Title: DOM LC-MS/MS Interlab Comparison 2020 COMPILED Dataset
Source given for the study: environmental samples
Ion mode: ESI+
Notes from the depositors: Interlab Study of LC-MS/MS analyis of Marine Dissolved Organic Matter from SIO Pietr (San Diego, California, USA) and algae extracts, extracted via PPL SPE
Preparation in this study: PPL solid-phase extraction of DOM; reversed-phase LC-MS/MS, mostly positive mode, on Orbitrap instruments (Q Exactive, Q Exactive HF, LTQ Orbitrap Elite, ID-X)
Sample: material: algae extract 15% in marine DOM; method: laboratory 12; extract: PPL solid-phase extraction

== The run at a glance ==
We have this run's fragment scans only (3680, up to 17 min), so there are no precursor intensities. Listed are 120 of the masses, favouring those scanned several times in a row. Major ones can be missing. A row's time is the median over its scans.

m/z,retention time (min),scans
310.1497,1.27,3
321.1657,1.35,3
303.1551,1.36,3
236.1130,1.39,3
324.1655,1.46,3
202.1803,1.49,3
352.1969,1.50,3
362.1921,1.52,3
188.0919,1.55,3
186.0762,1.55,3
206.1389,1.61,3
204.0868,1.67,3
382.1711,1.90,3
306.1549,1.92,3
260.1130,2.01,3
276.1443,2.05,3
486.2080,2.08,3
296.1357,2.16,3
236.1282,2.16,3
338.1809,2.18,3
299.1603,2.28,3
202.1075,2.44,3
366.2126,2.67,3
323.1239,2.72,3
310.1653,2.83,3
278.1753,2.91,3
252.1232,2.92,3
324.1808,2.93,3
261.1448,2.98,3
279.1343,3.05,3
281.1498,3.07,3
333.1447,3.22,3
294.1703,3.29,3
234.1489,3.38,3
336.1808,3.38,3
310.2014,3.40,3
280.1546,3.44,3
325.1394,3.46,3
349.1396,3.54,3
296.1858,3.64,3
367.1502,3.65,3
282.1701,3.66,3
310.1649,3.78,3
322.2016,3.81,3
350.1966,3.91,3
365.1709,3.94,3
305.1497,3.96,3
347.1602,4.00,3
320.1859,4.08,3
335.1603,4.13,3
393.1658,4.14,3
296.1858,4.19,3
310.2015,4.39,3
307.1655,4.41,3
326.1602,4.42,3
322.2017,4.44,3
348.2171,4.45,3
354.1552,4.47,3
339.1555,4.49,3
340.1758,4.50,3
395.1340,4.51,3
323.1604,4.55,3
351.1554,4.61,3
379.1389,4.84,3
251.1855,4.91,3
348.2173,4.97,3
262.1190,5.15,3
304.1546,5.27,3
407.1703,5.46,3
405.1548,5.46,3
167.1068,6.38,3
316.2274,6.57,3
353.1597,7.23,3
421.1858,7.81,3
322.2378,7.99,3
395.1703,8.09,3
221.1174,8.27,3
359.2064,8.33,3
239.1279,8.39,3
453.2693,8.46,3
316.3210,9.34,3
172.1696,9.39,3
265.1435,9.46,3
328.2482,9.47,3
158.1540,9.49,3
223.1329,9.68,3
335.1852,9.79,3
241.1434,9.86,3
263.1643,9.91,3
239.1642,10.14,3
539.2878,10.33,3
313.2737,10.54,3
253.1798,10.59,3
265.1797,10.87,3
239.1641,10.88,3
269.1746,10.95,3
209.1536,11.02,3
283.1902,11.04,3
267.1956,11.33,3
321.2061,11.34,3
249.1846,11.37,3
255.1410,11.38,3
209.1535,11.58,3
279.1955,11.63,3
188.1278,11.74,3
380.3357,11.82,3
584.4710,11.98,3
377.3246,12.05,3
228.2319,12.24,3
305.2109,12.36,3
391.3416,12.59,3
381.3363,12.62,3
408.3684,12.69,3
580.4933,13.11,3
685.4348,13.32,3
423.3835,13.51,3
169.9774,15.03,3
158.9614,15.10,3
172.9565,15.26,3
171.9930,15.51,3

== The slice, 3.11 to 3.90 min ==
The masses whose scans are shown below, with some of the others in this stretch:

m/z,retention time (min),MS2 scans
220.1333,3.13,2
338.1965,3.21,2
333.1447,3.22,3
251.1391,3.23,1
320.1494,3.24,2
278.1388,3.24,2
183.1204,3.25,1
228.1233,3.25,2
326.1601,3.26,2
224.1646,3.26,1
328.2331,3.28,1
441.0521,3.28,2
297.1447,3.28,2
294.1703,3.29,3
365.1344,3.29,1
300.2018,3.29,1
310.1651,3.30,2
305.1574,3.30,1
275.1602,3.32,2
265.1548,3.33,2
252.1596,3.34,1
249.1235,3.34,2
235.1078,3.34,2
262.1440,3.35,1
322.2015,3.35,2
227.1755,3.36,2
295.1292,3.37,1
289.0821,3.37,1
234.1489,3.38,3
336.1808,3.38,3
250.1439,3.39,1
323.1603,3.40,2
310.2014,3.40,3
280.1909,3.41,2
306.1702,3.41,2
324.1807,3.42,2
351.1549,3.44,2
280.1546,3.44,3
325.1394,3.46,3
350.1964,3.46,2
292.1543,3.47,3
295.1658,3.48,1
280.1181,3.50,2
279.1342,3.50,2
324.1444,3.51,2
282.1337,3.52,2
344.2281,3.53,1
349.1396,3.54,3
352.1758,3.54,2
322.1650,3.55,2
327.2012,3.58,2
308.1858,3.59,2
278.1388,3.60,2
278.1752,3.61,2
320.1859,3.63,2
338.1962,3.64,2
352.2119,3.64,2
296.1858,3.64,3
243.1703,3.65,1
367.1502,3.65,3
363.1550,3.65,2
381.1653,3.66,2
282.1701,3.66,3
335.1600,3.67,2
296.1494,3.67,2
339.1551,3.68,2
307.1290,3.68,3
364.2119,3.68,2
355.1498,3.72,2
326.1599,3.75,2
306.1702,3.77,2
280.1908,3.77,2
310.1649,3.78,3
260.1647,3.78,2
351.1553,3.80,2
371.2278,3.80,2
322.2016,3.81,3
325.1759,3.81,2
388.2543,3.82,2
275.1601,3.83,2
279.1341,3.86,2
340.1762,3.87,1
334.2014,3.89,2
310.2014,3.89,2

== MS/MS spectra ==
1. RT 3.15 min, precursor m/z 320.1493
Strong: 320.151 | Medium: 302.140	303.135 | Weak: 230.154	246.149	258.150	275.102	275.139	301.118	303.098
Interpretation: Ion C17H22NO5+, likely [M+H]+ of C17H21NO5; structure open.
Peak assignments: 230.154 = C15H20NO+ (C2H2O4 lost) | 258.150 = C16H20NO2+ (CH2O3 lost) | 302.140 = C17H20NO4+ (H2O lost) | 320.151 = C17H22NO5+ (precursor)

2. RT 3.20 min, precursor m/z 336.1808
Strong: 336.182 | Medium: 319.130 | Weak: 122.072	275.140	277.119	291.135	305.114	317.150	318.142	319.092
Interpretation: Ion formula probably C18H26NO5+. A better scan would help confirm this.

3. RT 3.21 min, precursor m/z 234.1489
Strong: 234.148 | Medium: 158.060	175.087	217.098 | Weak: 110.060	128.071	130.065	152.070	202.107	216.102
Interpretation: Ion formula probably C14H20NO2+. A better scan would help confirm this.

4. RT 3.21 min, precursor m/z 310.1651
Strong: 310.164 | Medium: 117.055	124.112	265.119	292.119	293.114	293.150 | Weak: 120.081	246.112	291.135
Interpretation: Ion formula probably C16H24NO5+. This ion alone may not settle the call.
Peak assignments: 117.055 = C5H9O3+ | 120.081 = C8H10N+ | 124.112 = C8H14N+ | 310.164 = C16H24NO5+ (precursor)

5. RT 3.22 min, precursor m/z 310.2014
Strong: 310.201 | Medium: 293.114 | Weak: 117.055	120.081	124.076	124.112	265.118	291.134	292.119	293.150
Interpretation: Ion formula probably C17H28NO4+. This spectrum alone may not be enough to confirm it.

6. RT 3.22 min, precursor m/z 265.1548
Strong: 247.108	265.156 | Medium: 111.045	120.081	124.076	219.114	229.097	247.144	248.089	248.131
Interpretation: Composition C14H21N2O3+; not identified further. A better scan would help confirm this.

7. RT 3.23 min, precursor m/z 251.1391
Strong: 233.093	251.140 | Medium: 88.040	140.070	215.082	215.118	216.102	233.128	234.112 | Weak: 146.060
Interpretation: Composition C13H19N2O3+; not identified further.
Peak assignments: 88.040 = C3H6NO2+ | 140.070 = C7H10NO2+ | 146.060 = C9H8NO+ | 215.118 = C13H15N2O+ (2 H2O lost) | 216.102 = C13H14NO2+ (H2O + NH3 lost) | 233.128 = C13H17N2O2+ (H2O lost) | 234.112 = C13H16NO3+ (NH3 lost) | 251.140 = C13H19N2O3+ (precursor)

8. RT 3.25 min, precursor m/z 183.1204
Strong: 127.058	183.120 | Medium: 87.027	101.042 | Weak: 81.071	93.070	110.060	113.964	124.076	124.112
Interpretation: Ion formula probably C11H19S+.
Peak assignments: 81.071 = C6H9+ | 87.027 = C4H7S+ (C7H12 lost) | 93.070 = C7H9+ (C4H10S lost) | 101.042 = C5H9S+ (C6H10 lost) | 127.058 = C7H11S+ (C4H8 lost) | 183.120 = C11H19S+ (precursor)

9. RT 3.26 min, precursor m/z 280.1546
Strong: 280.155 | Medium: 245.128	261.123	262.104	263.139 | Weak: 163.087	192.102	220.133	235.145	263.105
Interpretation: Ion formula probably C15H22NO4+. A better scan would help confirm this.

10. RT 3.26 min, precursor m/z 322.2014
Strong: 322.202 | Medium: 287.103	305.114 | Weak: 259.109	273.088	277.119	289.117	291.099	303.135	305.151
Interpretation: Ion formula probably C18H28NO4+.

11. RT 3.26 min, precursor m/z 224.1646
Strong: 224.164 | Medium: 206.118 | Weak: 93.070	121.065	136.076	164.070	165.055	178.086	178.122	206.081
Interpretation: Ion C13H22NO2+, likely [M+H]+ of C13H21NO2; structure open.

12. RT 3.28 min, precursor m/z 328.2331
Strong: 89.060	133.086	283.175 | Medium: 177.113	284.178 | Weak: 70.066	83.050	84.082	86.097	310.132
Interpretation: Ion C14H34NO7+, likely [M+NH4]+ of C14H30O7; structure open.
Peak assignments: 83.050 = C5H7O+ | 89.060 = C4H9O2+ | 177.113 = C8H17O4+ | 283.175 = C12H27O7+ (C2H7N lost)
Possible structures for C14H30O7 [M+NH4]+ (probability): 12% CCOCCOCCOCCOCCOCCOCCO | 3% CCC(O)COCCOCCOCCOCCOCCO | 85% not listed

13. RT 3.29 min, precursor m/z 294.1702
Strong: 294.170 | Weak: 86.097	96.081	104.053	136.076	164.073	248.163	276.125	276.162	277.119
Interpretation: Composition C16H24NO4+; not identified further.

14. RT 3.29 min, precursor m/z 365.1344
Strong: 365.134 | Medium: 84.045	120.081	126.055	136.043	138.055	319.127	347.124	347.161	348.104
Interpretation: Ion formula probably C17H21N2O7+. A better scan would help confirm this.
Peak assignments: 84.045 = C4H6NO+ | 120.081 = C8H10N+ | 126.055 = C6H8NO2+ | 138.055 = C7H8NO2+ | 347.124 = C17H19N2O6+ (H2O lost) | 365.134 = C17H21N2O7+ (precursor)

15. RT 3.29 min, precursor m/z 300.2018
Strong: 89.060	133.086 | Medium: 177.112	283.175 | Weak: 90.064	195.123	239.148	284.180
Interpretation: Best structure, with high confidence: Hexaethylene glycol, OCCOCCOCCOCCOCCOCCO (C12H26O7, [M+NH4]+). Likely class: Organooxygen compounds.
Peak assignments: 89.060 = C4H9O2+ (piece *CCOCCO) | 283.175 = C12H27O7+ (NH3 lost)
Possible structures for C12H26O7 [M+NH4]+ (probability): 94% Hexaethylene glycol, OCCOCCOCCOCCOCCOCCO | 6% not listed

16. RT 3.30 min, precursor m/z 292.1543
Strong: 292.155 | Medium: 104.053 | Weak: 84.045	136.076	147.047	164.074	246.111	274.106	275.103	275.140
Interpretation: Ion formula probably C16H22NO4+. A better scan would help confirm this.

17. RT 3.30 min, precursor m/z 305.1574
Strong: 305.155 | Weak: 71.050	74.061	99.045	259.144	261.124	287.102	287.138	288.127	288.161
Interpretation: Elutes with scan 15, and the two masses fit one molecule, C12H26O7, as [M+NH4]+ there and [M+Na]+ here. Without that clue: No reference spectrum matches. Formula: undetermined. Small ions: 99.045 C5H7O2+, 74.061 C3H8NO+.

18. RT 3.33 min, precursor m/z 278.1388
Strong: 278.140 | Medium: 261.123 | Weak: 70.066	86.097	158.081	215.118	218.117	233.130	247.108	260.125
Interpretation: Ion formula probably C15H20NO4+.

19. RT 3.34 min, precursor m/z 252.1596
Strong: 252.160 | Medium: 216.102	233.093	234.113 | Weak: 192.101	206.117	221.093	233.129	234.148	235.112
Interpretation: Ion formula probably C14H22NO3+.

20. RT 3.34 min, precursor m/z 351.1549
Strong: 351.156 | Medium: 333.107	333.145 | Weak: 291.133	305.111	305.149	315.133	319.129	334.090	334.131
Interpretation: Ion formula probably C17H23N2O6+.
Peak assignments: 319.129 = C16H19N2O5+ (CH4O lost) | 333.145 = C17H21N2O5+ (H2O lost) | 351.156 = C17H23N2O6+ (precursor)
Possible structures for C17H22N2O6 [M+H]+ (probability): 9% NC1C2C(CC(=O)O)OCC=C3CN4CCC1(C(=O)C(=O)O)C4CC32 | 3% COCCNC(=O)c1c(-c2ccc(OC)c(OC)c2)noc1C(C)O | 88% not listed

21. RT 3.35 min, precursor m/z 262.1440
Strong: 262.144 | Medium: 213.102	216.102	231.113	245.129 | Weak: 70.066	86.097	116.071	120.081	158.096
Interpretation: Ion formula probably C15H20NO3+.

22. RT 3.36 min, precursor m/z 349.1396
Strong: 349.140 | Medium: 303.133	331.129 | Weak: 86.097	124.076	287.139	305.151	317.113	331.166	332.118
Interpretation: Composition C17H21N2O6+; not identified further.
Peak assignments: 86.097 = C5H12N+ | 124.076 = C7H10NO+ | 287.139 = C16H19N2O3+ (CH2O3 lost) | 305.151 = C16H21N2O4+ (CO2 lost) | 317.113 = C16H17N2O5+ (CH4O lost) | 349.140 = C17H21N2O6+ (precursor)

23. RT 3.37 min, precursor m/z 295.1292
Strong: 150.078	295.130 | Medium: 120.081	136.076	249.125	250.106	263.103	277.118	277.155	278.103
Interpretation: Composition C14H19N2O5+; not identified further.
Peak assignments: 120.081 = C8H10N+ | 136.076 = C8H10NO+ | 249.125 = C13H17N2O3+ (CH2O2 lost) | 263.103 = C13H15N2O4+ (CH4O lost) | 277.118 = C14H17N2O4+ (H2O lost) | 278.103 = C14H16NO5+ (NH3 lost) | 295.130 = C14H19N2O5+ (precursor)

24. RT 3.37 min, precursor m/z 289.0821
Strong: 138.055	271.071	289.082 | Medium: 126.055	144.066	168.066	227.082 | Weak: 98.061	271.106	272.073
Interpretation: Composition C14H13N2O5+; not identified further.
Peak assignments: 98.061 = C5H8NO+ | 126.055 = C6H8NO2+ | 138.055 = C7H8NO2+ | 168.066 = C8H10NO3+ | 227.082 = C13H11N2O2+ (CH2O3 lost) | 271.071 = C14H11N2O4+ (H2O lost) | 289.082 = C14H13N2O5+ (precursor)

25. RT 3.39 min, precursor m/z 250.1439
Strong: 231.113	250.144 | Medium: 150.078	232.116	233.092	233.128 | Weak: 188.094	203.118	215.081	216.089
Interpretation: Ion formula probably C14H20NO3+.

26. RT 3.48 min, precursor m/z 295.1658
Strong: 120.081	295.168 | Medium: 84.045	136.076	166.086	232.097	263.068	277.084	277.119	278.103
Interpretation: Composition C15H23N2O4+; not identified further.
Peak assignments: 84.045 = C4H6NO+ | 120.081 = C8H10N+ | 136.076 = C8H10NO+ | 166.086 = C9H12NO2+ | 232.097 = C13H14NO3+ | 295.168 = C15H23N2O4+ (precursor)

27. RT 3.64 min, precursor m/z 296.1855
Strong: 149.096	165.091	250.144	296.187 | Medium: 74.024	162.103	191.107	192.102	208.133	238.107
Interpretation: Composition C16H26NO4+; not identified further.
Peak assignments: 74.024 = C2H4NO2+ | 149.096 = C10H13O+ | 165.091 = C10H13O2+ | 191.107 = C12H15O2+ | 192.102 = C11H14NO2+ | 208.133 = C12H18NO2+ (C4H8O2 lost) | 238.107 = C12H16NO4+ (C4H10 lost) | 250.144 = C14H20NO3+ (C2H6O lost) | 296.187 = C16H26NO4+ (precursor)

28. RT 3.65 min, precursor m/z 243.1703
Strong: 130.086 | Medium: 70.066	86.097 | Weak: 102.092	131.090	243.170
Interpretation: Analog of H-Ile-Pro-OH (CCC(C)C(N)C(=O)N1CCCC1C(=O)O); mass difference +14.0157, +CH2. Likely C12H22N2O3, observed as [M+H]+. Probably one more CH2 (methylated form or homolog); the site is not known.
Peak assignments: 70.066 = C4H8N+ | 86.097 = C5H12N+ | 130.086 = C6H12NO2+ | 243.170 = C12H23N2O3+ (precursor)

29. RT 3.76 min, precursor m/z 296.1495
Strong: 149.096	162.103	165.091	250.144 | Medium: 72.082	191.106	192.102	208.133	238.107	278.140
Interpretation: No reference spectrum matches. Formula: undetermined. Precursor loses H2O to 278.140, CH2O2 to 250.144. Small ions: 162.103 C9H12N3+, 149.096 C10H13O+, 72.082 C4H10N+.

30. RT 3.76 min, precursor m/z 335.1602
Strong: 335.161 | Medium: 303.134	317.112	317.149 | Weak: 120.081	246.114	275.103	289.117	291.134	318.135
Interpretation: Ion formula probably C17H23N2O5+.
Peak assignments: 120.081 = C8H10N+ | 246.114 = C14H16NO3+ (C3H7NO2 lost) | 275.103 = C14H15N2O4+ (C3H8O lost) | 291.134 = C15H19N2O4+ (C2H4O lost) | 303.134 = C16H19N2O4+ (CH4O lost) | 317.149 = C17H21N2O4+ (H2O lost) | 318.135 = C17H20NO5+ (NH3 lost) | 335.161 = C17H23N2O5+ (precursor)

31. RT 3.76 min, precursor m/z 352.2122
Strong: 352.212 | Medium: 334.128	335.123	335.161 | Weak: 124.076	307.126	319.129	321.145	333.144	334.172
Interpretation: Ion formula probably C19H30NO5+. This ion alone may not settle the call.

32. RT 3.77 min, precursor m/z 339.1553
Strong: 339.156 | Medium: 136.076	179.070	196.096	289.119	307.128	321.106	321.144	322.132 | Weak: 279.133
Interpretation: Ion C16H23N2O6+, likely [M+H]+ of C16H22N2O6; structure open.
Peak assignments: 136.076 = C8H10NO+ | 179.070 = C10H11O3+ | 196.096 = C10H14NO3+ | 289.119 = C15H17N2O4+ | 339.156 = C16H23N2O6+ (precursor)

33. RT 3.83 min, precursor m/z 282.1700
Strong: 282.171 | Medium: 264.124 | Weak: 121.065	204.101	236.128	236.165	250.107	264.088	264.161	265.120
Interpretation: Ion C15H24NO4+, likely [M+H]+ of C15H23NO4; structure open.

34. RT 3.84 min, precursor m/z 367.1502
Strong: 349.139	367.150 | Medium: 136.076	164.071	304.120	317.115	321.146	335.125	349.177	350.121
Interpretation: Composition C17H23N2O7+; not identified further.
Peak assignments: 136.076 = C8H10NO+ | 164.071 = C9H10NO2+ | 304.120 = C16H18NO5+ (CH5NO2 lost) | 317.115 = C16H17N2O5+ | 321.146 = C16H21N2O5+ (CH2O2 lost) | 335.125 = C16H19N2O6+ (CH4O lost) | 349.139 = C17H21N2O6+ (H2O lost) | 367.150 = C17H23N2O7+ (precursor)

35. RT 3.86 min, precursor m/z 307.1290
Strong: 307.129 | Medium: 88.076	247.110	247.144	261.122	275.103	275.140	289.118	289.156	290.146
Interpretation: Composition C15H19N2O5+; not identified further.
Peak assignments: 88.076 = C4H10NO+ | 275.103 = C14H15N2O4+ (CH4O lost) | 289.118 = C15H17N2O4+ (H2O lost) | 307.129 = C15H19N2O5+ (precursor)

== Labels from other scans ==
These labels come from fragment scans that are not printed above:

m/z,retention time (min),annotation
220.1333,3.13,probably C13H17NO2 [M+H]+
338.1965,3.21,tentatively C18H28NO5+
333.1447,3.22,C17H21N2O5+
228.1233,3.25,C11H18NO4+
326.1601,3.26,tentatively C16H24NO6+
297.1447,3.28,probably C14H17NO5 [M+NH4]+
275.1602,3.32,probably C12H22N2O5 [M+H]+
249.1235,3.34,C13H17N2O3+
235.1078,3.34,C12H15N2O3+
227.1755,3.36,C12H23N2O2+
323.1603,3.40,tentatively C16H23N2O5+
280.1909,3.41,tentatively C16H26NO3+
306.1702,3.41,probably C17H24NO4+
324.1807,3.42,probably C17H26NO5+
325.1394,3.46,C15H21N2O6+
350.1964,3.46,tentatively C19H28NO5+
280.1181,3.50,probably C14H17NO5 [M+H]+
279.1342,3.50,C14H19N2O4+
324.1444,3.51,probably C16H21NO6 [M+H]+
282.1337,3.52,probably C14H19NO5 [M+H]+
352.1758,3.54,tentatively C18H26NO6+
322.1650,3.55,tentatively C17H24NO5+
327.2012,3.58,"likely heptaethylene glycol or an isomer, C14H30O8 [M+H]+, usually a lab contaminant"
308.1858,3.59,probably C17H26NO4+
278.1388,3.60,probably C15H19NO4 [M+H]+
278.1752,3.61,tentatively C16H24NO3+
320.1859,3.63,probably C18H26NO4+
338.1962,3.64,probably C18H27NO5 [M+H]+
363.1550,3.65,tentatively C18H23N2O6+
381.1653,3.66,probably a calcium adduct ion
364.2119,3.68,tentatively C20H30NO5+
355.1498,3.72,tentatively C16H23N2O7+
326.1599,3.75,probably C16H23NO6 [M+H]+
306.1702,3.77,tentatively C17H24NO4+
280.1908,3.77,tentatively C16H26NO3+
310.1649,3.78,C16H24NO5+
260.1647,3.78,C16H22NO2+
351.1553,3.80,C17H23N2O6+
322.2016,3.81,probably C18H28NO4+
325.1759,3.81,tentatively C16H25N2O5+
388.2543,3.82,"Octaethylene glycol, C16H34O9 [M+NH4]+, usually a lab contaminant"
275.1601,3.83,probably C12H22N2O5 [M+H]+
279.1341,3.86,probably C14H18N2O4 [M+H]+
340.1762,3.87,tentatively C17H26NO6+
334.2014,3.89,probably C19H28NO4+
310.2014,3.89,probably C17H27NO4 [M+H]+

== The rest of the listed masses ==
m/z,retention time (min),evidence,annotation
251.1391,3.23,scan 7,C13H19N2O3+
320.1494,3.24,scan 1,probably C17H21NO5 [M+H]+
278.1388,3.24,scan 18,tentatively C15H20NO4+
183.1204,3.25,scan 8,tentatively C11H19S+
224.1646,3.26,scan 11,probably C13H21NO2 [M+H]+
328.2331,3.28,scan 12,"probably C14H30O7 [M+NH4]+, in a PEG-type series, so probably a contaminant"
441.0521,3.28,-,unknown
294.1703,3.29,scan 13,probably C16H24NO4+
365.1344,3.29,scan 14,tentatively C17H21N2O7+
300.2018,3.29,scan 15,"Hexaethylene glycol, C12H26O7 [M+NH4]+, usually a lab contaminant"
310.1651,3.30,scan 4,tentatively C16H24NO5+
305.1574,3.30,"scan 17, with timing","probably [M+Na]+ of the molecule that gives 300.2018 (Hexaethylene glycol), usually a lab contaminant"
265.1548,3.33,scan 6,probably C14H21N2O3+
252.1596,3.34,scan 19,tentatively C14H22NO3+
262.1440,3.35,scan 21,tentatively C15H20NO3+
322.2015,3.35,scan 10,tentatively C18H28NO4+
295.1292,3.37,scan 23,C14H19N2O5+
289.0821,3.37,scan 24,C14H13N2O5+
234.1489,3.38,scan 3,tentatively C14H20NO2+
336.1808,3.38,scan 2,tentatively C18H26NO5+
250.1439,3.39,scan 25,tentatively C14H20NO3+
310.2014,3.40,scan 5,tentatively C17H28NO4+
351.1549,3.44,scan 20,tentatively C17H23N2O6+
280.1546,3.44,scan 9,tentatively C15H22NO4+
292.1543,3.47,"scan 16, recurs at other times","tentatively C16H22NO4+ (perhaps background, or a peak's tail)"
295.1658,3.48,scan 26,C15H23N2O4+
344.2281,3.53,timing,"probably [M+NH4]+ of the molecule that gives 327.2012 (likely heptaethylene glycol or an isomer), usually a lab contaminant"
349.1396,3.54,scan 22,C17H21N2O6+
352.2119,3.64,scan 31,tentatively C19H30NO5+
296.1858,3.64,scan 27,C16H26NO4+
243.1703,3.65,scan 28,probably C12H22N2O3 [M+H]+
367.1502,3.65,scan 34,C17H23N2O7+
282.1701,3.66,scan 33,probably C15H23NO4 [M+H]+
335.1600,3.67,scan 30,tentatively C17H23N2O5+
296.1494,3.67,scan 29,unknown
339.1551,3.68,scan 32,probably C16H22N2O6 [M+H]+
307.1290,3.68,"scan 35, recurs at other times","C15H19N2O5+ (perhaps background, or a peak's tail)"
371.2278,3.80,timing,"probably [M+H]+ of the molecule that gives 388.2543 (Octaethylene glycol), usually a lab contaminant"

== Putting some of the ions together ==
- At 3.29 min, 2 masses probably come from one molecule, Hexaethylene glycol (C12H26O7), usually a lab contaminant: 300.2018 [M+NH4]+ and 305.1574 [M+Na]+.
- At 3.58 min, 2 masses probably come from one molecule, likely heptaethylene glycol or an isomer (C14H30O8), usually a lab contaminant: 327.2012 [M+H]+ and 344.2281 [M+NH4]+.
- At 3.82 min, 2 masses probably come from one molecule, Octaethylene glycol (C16H34O9), usually a lab contaminant: 388.2543 [M+NH4]+ and 371.2278 [M+H]+.